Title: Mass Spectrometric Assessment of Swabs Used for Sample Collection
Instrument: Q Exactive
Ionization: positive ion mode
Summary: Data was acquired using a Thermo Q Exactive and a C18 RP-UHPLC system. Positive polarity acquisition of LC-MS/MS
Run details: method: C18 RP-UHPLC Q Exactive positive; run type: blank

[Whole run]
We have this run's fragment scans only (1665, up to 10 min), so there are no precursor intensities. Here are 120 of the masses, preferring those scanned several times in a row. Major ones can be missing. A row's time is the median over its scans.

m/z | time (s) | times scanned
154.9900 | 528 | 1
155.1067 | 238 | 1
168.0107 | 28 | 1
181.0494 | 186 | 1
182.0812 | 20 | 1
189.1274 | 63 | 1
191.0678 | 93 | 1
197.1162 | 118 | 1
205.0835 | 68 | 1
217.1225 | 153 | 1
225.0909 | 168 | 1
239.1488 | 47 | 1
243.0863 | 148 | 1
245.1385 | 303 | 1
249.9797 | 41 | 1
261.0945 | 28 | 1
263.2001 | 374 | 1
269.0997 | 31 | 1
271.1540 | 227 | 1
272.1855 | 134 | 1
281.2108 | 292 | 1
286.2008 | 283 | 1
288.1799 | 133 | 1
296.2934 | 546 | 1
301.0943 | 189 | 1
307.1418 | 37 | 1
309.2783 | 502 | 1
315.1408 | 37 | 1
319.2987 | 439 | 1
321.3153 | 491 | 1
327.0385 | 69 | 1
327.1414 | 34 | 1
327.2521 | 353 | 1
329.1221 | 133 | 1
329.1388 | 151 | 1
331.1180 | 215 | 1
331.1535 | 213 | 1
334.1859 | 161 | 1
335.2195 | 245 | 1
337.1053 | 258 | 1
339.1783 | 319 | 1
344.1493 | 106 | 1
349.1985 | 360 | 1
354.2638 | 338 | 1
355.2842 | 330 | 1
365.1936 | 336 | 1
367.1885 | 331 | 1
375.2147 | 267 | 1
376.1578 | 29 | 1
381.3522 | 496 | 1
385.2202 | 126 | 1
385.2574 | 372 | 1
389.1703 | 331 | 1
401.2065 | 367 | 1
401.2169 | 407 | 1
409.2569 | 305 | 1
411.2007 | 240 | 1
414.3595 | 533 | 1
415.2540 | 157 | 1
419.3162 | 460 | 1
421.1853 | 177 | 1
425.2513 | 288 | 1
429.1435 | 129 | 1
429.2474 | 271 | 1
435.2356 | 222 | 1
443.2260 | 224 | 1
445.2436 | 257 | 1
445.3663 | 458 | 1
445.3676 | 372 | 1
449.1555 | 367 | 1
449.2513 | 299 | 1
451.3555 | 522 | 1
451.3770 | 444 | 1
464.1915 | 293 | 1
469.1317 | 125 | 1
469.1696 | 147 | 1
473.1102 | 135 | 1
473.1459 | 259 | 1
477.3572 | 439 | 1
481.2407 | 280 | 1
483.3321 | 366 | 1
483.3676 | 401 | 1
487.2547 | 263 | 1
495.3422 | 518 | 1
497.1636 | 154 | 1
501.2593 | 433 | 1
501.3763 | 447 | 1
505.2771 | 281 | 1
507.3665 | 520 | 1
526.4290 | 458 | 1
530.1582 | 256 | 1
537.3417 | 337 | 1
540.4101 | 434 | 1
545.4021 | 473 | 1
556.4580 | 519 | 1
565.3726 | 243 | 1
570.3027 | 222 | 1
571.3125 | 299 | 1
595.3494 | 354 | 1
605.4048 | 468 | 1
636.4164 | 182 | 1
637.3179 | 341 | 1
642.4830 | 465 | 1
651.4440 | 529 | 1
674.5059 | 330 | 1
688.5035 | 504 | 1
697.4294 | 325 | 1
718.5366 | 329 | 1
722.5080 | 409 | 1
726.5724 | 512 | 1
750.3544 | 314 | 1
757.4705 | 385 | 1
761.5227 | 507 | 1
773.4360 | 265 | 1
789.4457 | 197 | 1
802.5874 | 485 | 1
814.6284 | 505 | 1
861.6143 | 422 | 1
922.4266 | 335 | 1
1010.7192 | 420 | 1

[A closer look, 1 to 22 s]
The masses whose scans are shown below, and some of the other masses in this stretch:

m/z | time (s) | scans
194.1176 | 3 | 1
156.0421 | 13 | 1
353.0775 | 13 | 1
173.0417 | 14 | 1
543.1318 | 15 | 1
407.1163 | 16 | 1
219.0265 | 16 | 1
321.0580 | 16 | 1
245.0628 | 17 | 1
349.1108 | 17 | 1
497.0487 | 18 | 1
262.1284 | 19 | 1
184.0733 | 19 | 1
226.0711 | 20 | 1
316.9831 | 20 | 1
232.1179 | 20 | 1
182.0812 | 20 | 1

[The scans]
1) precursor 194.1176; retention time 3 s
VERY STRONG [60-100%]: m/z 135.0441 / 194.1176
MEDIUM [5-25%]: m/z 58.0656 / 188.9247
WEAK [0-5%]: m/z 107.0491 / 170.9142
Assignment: Tentatively (4-carboxyphenyl)methyl-trimethylazanium, C[N+](C)(C)Cc1ccc(C(=O)O)cc1 or a related isomer (C11H16NO2, [M]+). (p = 0.51).
Possible structures for C11H16NO2 [M]+ (probability):
  (4-carboxyphenyl)methyl-trimethylazanium, C[N+](C)(C)Cc1ccc(C(=O)O)cc1 0.39
  (3-carboxyphenyl)methyl-trimethylazanium, C[N+](C)(C)Cc1cccc(C(=O)O)c1 0.03
  none of these 0.58
Annotated peaks:
  58.0656 C3H8N+ (C8H8O2 lost)
  107.0491 C7H7O+ (C4H9NO lost)
  135.0441 C8H7O2+ (C3H9N lost)
  194.1176 precursor

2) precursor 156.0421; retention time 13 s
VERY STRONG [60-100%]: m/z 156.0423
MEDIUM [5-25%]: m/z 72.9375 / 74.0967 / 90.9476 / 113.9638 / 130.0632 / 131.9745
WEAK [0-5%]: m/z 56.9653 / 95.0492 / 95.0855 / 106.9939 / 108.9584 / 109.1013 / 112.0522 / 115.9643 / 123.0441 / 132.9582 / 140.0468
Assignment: Fragments with one fitting formula: 95.0492 C6H7O+. No confident formula. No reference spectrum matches.

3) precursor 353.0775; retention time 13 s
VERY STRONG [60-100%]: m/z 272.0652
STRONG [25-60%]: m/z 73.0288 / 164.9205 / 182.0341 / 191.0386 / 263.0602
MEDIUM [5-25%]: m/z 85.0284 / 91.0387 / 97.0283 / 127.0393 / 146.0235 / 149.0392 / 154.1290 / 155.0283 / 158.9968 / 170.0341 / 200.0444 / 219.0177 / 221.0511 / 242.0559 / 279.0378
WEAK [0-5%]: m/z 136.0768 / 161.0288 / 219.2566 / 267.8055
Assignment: Fragments with one fitting formula: 127.0393 C6H7O3+, 97.0283 C5H5O2+, 91.0387 C3H7O3+, 85.0284 C4H5O2+, 73.0288 C3H5O2+. No confident formula. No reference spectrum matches.

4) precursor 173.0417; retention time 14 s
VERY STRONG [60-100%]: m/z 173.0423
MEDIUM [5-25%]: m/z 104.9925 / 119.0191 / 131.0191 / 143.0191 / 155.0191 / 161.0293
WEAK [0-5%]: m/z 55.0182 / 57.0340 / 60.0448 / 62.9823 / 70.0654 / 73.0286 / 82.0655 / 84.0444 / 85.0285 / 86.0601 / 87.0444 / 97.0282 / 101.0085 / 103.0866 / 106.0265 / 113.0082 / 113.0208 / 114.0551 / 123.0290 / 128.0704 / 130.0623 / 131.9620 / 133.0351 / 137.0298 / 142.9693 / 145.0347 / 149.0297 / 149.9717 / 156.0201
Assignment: Fragments with one fitting formula: 87.0444 C4H7O2+, 73.0286 C3H5O2+. No confident formula. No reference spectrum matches.

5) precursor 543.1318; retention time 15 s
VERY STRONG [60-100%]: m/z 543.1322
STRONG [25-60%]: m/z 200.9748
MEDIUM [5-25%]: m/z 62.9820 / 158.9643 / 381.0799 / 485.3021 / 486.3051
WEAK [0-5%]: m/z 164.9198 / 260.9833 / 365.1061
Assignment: Ion formula C21H28NaO15+; adduct and structure open. A better scan would help confirm this.

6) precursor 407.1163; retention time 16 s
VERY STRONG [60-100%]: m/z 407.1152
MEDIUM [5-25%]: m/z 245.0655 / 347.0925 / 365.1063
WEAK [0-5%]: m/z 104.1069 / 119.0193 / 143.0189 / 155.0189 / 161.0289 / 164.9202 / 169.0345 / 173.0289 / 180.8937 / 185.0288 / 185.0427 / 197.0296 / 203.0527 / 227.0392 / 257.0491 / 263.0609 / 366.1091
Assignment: Ion formula probably C14H24NaO12+. (p = 0.79).
Possible structures for C14H24O12 [M+Na]+ (probability):
  CC(=O)OCC1OC(OC2OC(CO)C(O)C(O)C2O)C(O)C(O)C1O 0.16
  CC(=O)OC1C(O)C(CO)OC1(CO)OC1OC(CO)C(O)C(O)C1O 0.11
  CC(=O)OC1C(O)C(CO)OC(OC2(CO)OC(CO)C(O)C2O)C1O 0.08
  1-O-acetylmaltose, CC(=O)OC1OC(CO)C(OC2OC(CO)C(O)C(O)C2O)C(O)C1O 0.07
  none of these 0.58
Annotated peaks:
  169.0345 C4H9O7+
  185.0288 C4H9O8+
  185.0427 C6H10NaO5+
  197.0296 C5H9O8+
  203.0527 C6H12NaO6+
  227.0392 C6H11O9+ (C8H13NaO3 lost)
  245.0655 C10H13O7+
  263.0609 C6H15O11+ (C8H9NaO lost)
  365.1063 C12H22NaO11+ (C2H2O lost)
  407.1152 precursor

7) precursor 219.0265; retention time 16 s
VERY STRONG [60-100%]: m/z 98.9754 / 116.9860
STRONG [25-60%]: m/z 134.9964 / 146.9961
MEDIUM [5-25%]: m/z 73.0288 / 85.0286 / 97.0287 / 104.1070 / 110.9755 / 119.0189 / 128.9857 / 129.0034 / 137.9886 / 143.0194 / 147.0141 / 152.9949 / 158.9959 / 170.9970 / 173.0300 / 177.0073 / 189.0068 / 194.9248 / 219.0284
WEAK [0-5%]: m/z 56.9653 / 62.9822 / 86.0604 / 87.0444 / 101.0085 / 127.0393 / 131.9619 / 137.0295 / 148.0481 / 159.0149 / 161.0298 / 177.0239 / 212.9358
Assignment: Ion formula probably C9H8NaO5+. This ion alone may not settle the call. Some main peaks are unassigned, so the spectrum may be mixed.

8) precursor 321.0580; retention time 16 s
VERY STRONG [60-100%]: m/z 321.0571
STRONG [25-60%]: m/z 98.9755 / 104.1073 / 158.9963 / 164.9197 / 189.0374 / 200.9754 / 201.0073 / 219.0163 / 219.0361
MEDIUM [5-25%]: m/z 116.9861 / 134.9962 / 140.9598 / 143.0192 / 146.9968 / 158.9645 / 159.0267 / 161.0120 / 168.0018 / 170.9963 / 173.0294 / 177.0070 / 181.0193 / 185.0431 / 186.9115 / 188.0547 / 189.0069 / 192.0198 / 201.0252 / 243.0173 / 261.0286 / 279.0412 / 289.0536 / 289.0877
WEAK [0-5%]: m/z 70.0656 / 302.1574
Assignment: Likely inorganic or metal-containing ion. A better scan would help confirm this. (p = 0.78)

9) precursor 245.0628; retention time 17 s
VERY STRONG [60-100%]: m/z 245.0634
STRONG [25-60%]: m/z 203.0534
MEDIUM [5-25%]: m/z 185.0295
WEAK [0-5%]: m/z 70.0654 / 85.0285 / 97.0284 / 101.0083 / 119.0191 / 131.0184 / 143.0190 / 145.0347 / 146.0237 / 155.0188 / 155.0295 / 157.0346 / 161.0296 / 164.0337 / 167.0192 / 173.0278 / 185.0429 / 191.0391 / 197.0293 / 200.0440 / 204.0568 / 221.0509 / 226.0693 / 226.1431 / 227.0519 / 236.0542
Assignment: Ion formula probably C8H14NaO7+. (p = 0.56).
Annotated peaks:
  85.0285 C4H5O2+ (C4H9NaO5 lost)
  97.0284 C5H5O2+
  167.0192 C4H7O7+ (C4H7Na lost)
  185.0429 C6H10NaO5+ (C2H4O2 lost)
  203.0534 C6H12NaO6+ (C2H2O lost)
  227.0519 C8H12NaO6+ (H2O lost)
  245.0634 precursor

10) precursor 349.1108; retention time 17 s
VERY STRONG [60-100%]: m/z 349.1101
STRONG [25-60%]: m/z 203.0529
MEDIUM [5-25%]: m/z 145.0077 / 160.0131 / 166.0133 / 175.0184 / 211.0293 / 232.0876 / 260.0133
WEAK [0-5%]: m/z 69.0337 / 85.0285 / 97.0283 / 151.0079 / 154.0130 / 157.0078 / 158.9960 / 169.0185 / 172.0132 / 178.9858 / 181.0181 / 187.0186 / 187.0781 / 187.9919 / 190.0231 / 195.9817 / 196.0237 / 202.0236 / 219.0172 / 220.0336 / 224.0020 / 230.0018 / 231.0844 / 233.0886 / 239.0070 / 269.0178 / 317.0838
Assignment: Ion formula probably C12H22NaO10+. (p = 0.62).
Possible structures for C12H22O10 [M+Na]+ (probability):
  Neohesperidose, CC1OC(OC2C(O)OC(CO)C(O)C2O)C(O)C(O)C1O 0.25
  none of these 0.75
Annotated peaks:
  69.0337 C4H5O+
  85.0285 C4H5O2+
  97.0283 C5H5O2+
  203.0529 C6H12NaO6+ (C6H10O4 lost)
  231.0844 C8H16NaO6+ (C4H6O4 lost)
  317.0838 C11H18NaO9+ (CH4O lost)
  349.1101 precursor

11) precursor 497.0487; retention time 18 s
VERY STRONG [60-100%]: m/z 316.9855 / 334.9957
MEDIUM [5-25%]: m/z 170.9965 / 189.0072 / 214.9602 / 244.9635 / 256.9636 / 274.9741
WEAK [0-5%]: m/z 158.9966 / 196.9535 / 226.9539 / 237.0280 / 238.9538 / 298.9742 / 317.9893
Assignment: Reads as iron adduct ion (FeC18H21N2O11+). (p = 0.63)

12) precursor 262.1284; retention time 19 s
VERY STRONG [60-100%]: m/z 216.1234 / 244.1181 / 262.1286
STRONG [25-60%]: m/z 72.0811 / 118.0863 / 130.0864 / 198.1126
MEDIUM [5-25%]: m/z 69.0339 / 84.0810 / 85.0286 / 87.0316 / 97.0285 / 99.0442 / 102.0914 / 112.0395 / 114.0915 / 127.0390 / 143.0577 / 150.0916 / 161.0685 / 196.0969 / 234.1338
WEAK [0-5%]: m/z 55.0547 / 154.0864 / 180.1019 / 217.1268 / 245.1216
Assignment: Ion formula C11H20NO6+; adduct and structure open. (p = 1.00). Class: Carboxylic acids and derivatives.
Possible structures for C11H21NO7 [M+H-H2O]+ (probability):
  N-(1-Deoxy-1-fructosyl)valine, CC(C)C(NCC1(O)OC(CO)C(O)C1O)C(=O)O 0.16
  CC(C)C(NCC(=O)C(O)C(O)C(O)CO)C(=O)O 0.10
  N-(1-deoxy-fructopyranos-1-yl)-valine betaine, CC(C)C(NCC1(O)OCC(O)C(O)C1O)C(=O)O 0.04
  none of these 0.70
Annotated peaks:
  69.0339 C4H5O+ (C7H15NO5 lost)
  72.0811 C4H10N+ (C7H10O6 lost)
  84.0810 C5H10N+ (C6H10O6 lost)
  85.0286 C4H5O2+ (C7H15NO4 lost)
  97.0285 C5H5O2+ (C6H15NO4 lost)
  99.0442 C5H7O2+ (C6H13NO4 lost)
  102.0914 C5H12NO+ (C6H8O5 lost)
  112.0395 C5H6NO2+ (C6H14O4 lost)
  114.0915 C6H12NO+ (C5H8O5 lost)
  118.0863 C5H12NO2+ (C6H8O4 lost)
  127.0390 C6H7O3+ (C5H13NO3 lost)
  130.0864 C6H12NO2+ (C5H8O4 lost)
  150.0916 C9H12NO+
  154.0864 C8H12NO2+ (C3H8O4 lost)
  180.1019 C10H14NO2+
  196.0969 C10H14NO3+
  198.1126 C10H16NO3+ (CH2O2 + H2O lost)
  216.1234 C10H18NO4+ (CH2O2 lost)
  234.1338 C10H20NO5+ (CO lost)
  244.1181 C11H18NO5+ (H2O lost)
  262.1286 precursor

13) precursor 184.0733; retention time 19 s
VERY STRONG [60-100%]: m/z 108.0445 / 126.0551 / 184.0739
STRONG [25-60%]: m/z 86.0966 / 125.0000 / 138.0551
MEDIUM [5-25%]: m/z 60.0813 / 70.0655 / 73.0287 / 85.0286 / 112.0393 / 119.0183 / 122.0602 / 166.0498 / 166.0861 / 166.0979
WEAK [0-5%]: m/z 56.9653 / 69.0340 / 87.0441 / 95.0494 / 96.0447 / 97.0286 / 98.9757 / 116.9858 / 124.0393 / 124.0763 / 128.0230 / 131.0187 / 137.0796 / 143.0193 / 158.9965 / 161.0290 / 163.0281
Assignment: Ion formula C5H15NO4P+; adduct and structure open. Some main peaks are unassigned, so the spectrum may be mixed.

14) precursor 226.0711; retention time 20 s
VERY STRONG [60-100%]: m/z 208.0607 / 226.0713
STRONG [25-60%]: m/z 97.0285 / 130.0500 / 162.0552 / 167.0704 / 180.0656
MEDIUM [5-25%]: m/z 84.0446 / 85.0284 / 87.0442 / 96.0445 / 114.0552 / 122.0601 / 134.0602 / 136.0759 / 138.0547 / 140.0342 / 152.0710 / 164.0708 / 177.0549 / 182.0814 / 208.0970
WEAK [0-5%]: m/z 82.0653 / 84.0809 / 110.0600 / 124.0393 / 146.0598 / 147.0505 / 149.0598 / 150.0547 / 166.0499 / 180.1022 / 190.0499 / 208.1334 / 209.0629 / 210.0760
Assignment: Ion formula C10H12NO5+; adduct and structure open. (p = 1.00). Class: Carboxylic acids and derivatives.
Annotated peaks:
  82.0653 C5H8N+ (C5H4O5 lost)
  84.0446 C4H6NO+ (C6H6O4 lost)
  85.0284 C4H5O2+ (C6H7NO3 lost)
  87.0442 C4H7O2+ (C6H5NO3 lost)
  96.0445 C5H6NO+ (C5H6O4 lost)
  97.0285 C5H5O2+ (C5H7NO3 lost)
  110.0600 C6H8NO+ (C4H4O4 lost)
  114.0552 C5H8NO2+ (C5H4O3 lost)
  122.0601 C7H8NO+ (C3H4O4 lost)
  130.0500 C5H8NO3+ (C5H4O2 lost)
  134.0602 C8H8NO+ (C2H4O4 lost)
  136.0759 C8H10NO+ (C2H2O4 lost)
  138.0547 C7H8NO2+ (C3H4O3 lost)
  140.0342 C6H6NO3+ (C4H6O2 lost)
  146.0598 C9H8NO+ (CH4O4 lost)
  149.0598 C9H9O2+ (CH3NO3 lost)
  152.0710 C8H10NO2+ (C2H2O3 lost)
  162.0552 C9H8NO2+ (CH2O2 + H2O lost)
  164.0708 C9H10NO2+ (CH2O3 lost)
  166.0499 C8H8NO3+ (C2H4O2 lost)
  167.0704 C9H11O3+ (CHNO2 lost)
  180.0656 C9H10NO3+ (CH2O2 lost)
  182.0814 C9H12NO3+ (CO2 lost)
  190.0499 C10H8NO3+ (2 H2O lost)
  208.0607 C10H10NO4+ (H2O lost)
  226.0713 precursor

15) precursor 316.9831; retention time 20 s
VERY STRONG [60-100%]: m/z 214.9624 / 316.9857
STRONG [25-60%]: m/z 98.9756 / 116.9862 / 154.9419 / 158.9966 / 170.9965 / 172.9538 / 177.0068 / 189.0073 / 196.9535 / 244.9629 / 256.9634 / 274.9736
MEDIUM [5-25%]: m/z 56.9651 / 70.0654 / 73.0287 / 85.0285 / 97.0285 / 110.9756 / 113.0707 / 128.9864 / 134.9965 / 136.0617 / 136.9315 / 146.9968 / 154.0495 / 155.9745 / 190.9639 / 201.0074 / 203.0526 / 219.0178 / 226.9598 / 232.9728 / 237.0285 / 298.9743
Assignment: Likely inorganic or metal-containing ion. (p = 0.80)

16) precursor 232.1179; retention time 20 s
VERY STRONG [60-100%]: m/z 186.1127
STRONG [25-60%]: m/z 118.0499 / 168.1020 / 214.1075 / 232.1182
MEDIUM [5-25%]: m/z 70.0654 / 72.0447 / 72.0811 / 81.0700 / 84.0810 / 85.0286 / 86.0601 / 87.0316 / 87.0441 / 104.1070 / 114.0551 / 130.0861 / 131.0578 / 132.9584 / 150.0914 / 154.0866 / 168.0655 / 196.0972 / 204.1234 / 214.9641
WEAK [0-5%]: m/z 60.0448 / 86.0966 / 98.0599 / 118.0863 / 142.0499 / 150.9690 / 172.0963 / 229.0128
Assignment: Ion formula C10H18NO5+; adduct and structure open. (p = 0.99). Class: Carboxylic acids and derivatives.
Possible structures (probability):
  CC(C)C(NCC(=O)C(O)C(O)CO)C(=O)O as [M+H-H2O]+ 0.08
  CC(C)C(C(=O)O)N1CC(O)CC1C(=O)O as [M+H]+ 0.05
  none of these 0.87
Annotated peaks:
  60.0448 C2H6NO+ (C8H12O4 lost)
  70.0654 C4H8N+ (C6H10O5 lost)
  72.0447 C3H6NO+ (C7H12O4 lost)
  72.0811 C4H10N+ (C6H8O5 lost)
  81.0700 C6H9+ (C4H9NO5 lost)
  84.0810 C5H10N+ (C5H8O5 lost)
  85.0286 C4H5O2+ (C6H13NO3 lost)
  86.0601 C4H8NO+ (C6H10O4 lost)
  86.0966 C5H12N+ (C5H6O5 lost)
  87.0441 C4H7O2+ (C6H11NO3 lost)
  98.0599 C5H8NO+ (C5H10O4 lost)
  104.1070 C5H14NO+ (C5H4O4 lost)
  114.0551 C5H8NO2+ (C5H10O3 lost)
  118.0499 C4H8NO3+ (C6H10O2 lost)
  130.0861 C6H12NO2+ (C4H6O3 lost)
  142.0499 C6H8NO3+ (C4H10O2 lost)
  150.0914 C9H12NO+
  154.0866 C8H12NO2+ (C2H6O3 lost)
  168.0655 C8H10NO3+
  168.1020 C9H14NO2+ (CH2O2 + H2O lost)
  172.0963 C8H14NO3+ (C2H4O2 lost)
  186.1127 C9H16NO3+ (CH2O2 lost)
  196.0972 C10H14NO3+ (2 H2O lost)
  204.1234 C9H18NO4+ (CO lost)
  214.1075 C10H16NO4+ (H2O lost)
  232.1182 precursor

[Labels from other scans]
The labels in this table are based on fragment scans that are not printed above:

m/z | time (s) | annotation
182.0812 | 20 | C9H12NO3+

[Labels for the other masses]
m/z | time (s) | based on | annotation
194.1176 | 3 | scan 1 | tentatively (4-carboxyphenyl)methyl-trimethylazanium or an isomer, C11H16NO2 [M]+, usually a lab contaminant
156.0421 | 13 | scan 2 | unassigned
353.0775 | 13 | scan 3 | unassigned
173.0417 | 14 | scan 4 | unassigned
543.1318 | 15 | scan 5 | probably C21H28NaO15+
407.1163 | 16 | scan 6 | tentatively C14H24NaO12+
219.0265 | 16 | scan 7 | tentatively C9H8NaO5+ (the spectrum may be mixed)
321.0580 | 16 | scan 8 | probably an inorganic or metal-containing ion
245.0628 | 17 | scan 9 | tentatively C8H14NaO7+
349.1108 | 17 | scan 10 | tentatively C12H22NaO10+
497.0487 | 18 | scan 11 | probably an iron adduct ion
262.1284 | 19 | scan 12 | C11H20NO6+
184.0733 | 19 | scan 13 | probably C5H15NO4P+ (the spectrum may be mixed)
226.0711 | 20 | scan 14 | C10H12NO5+
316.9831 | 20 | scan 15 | probably an inorganic or metal-containing ion
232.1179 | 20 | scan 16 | C10H18NO5+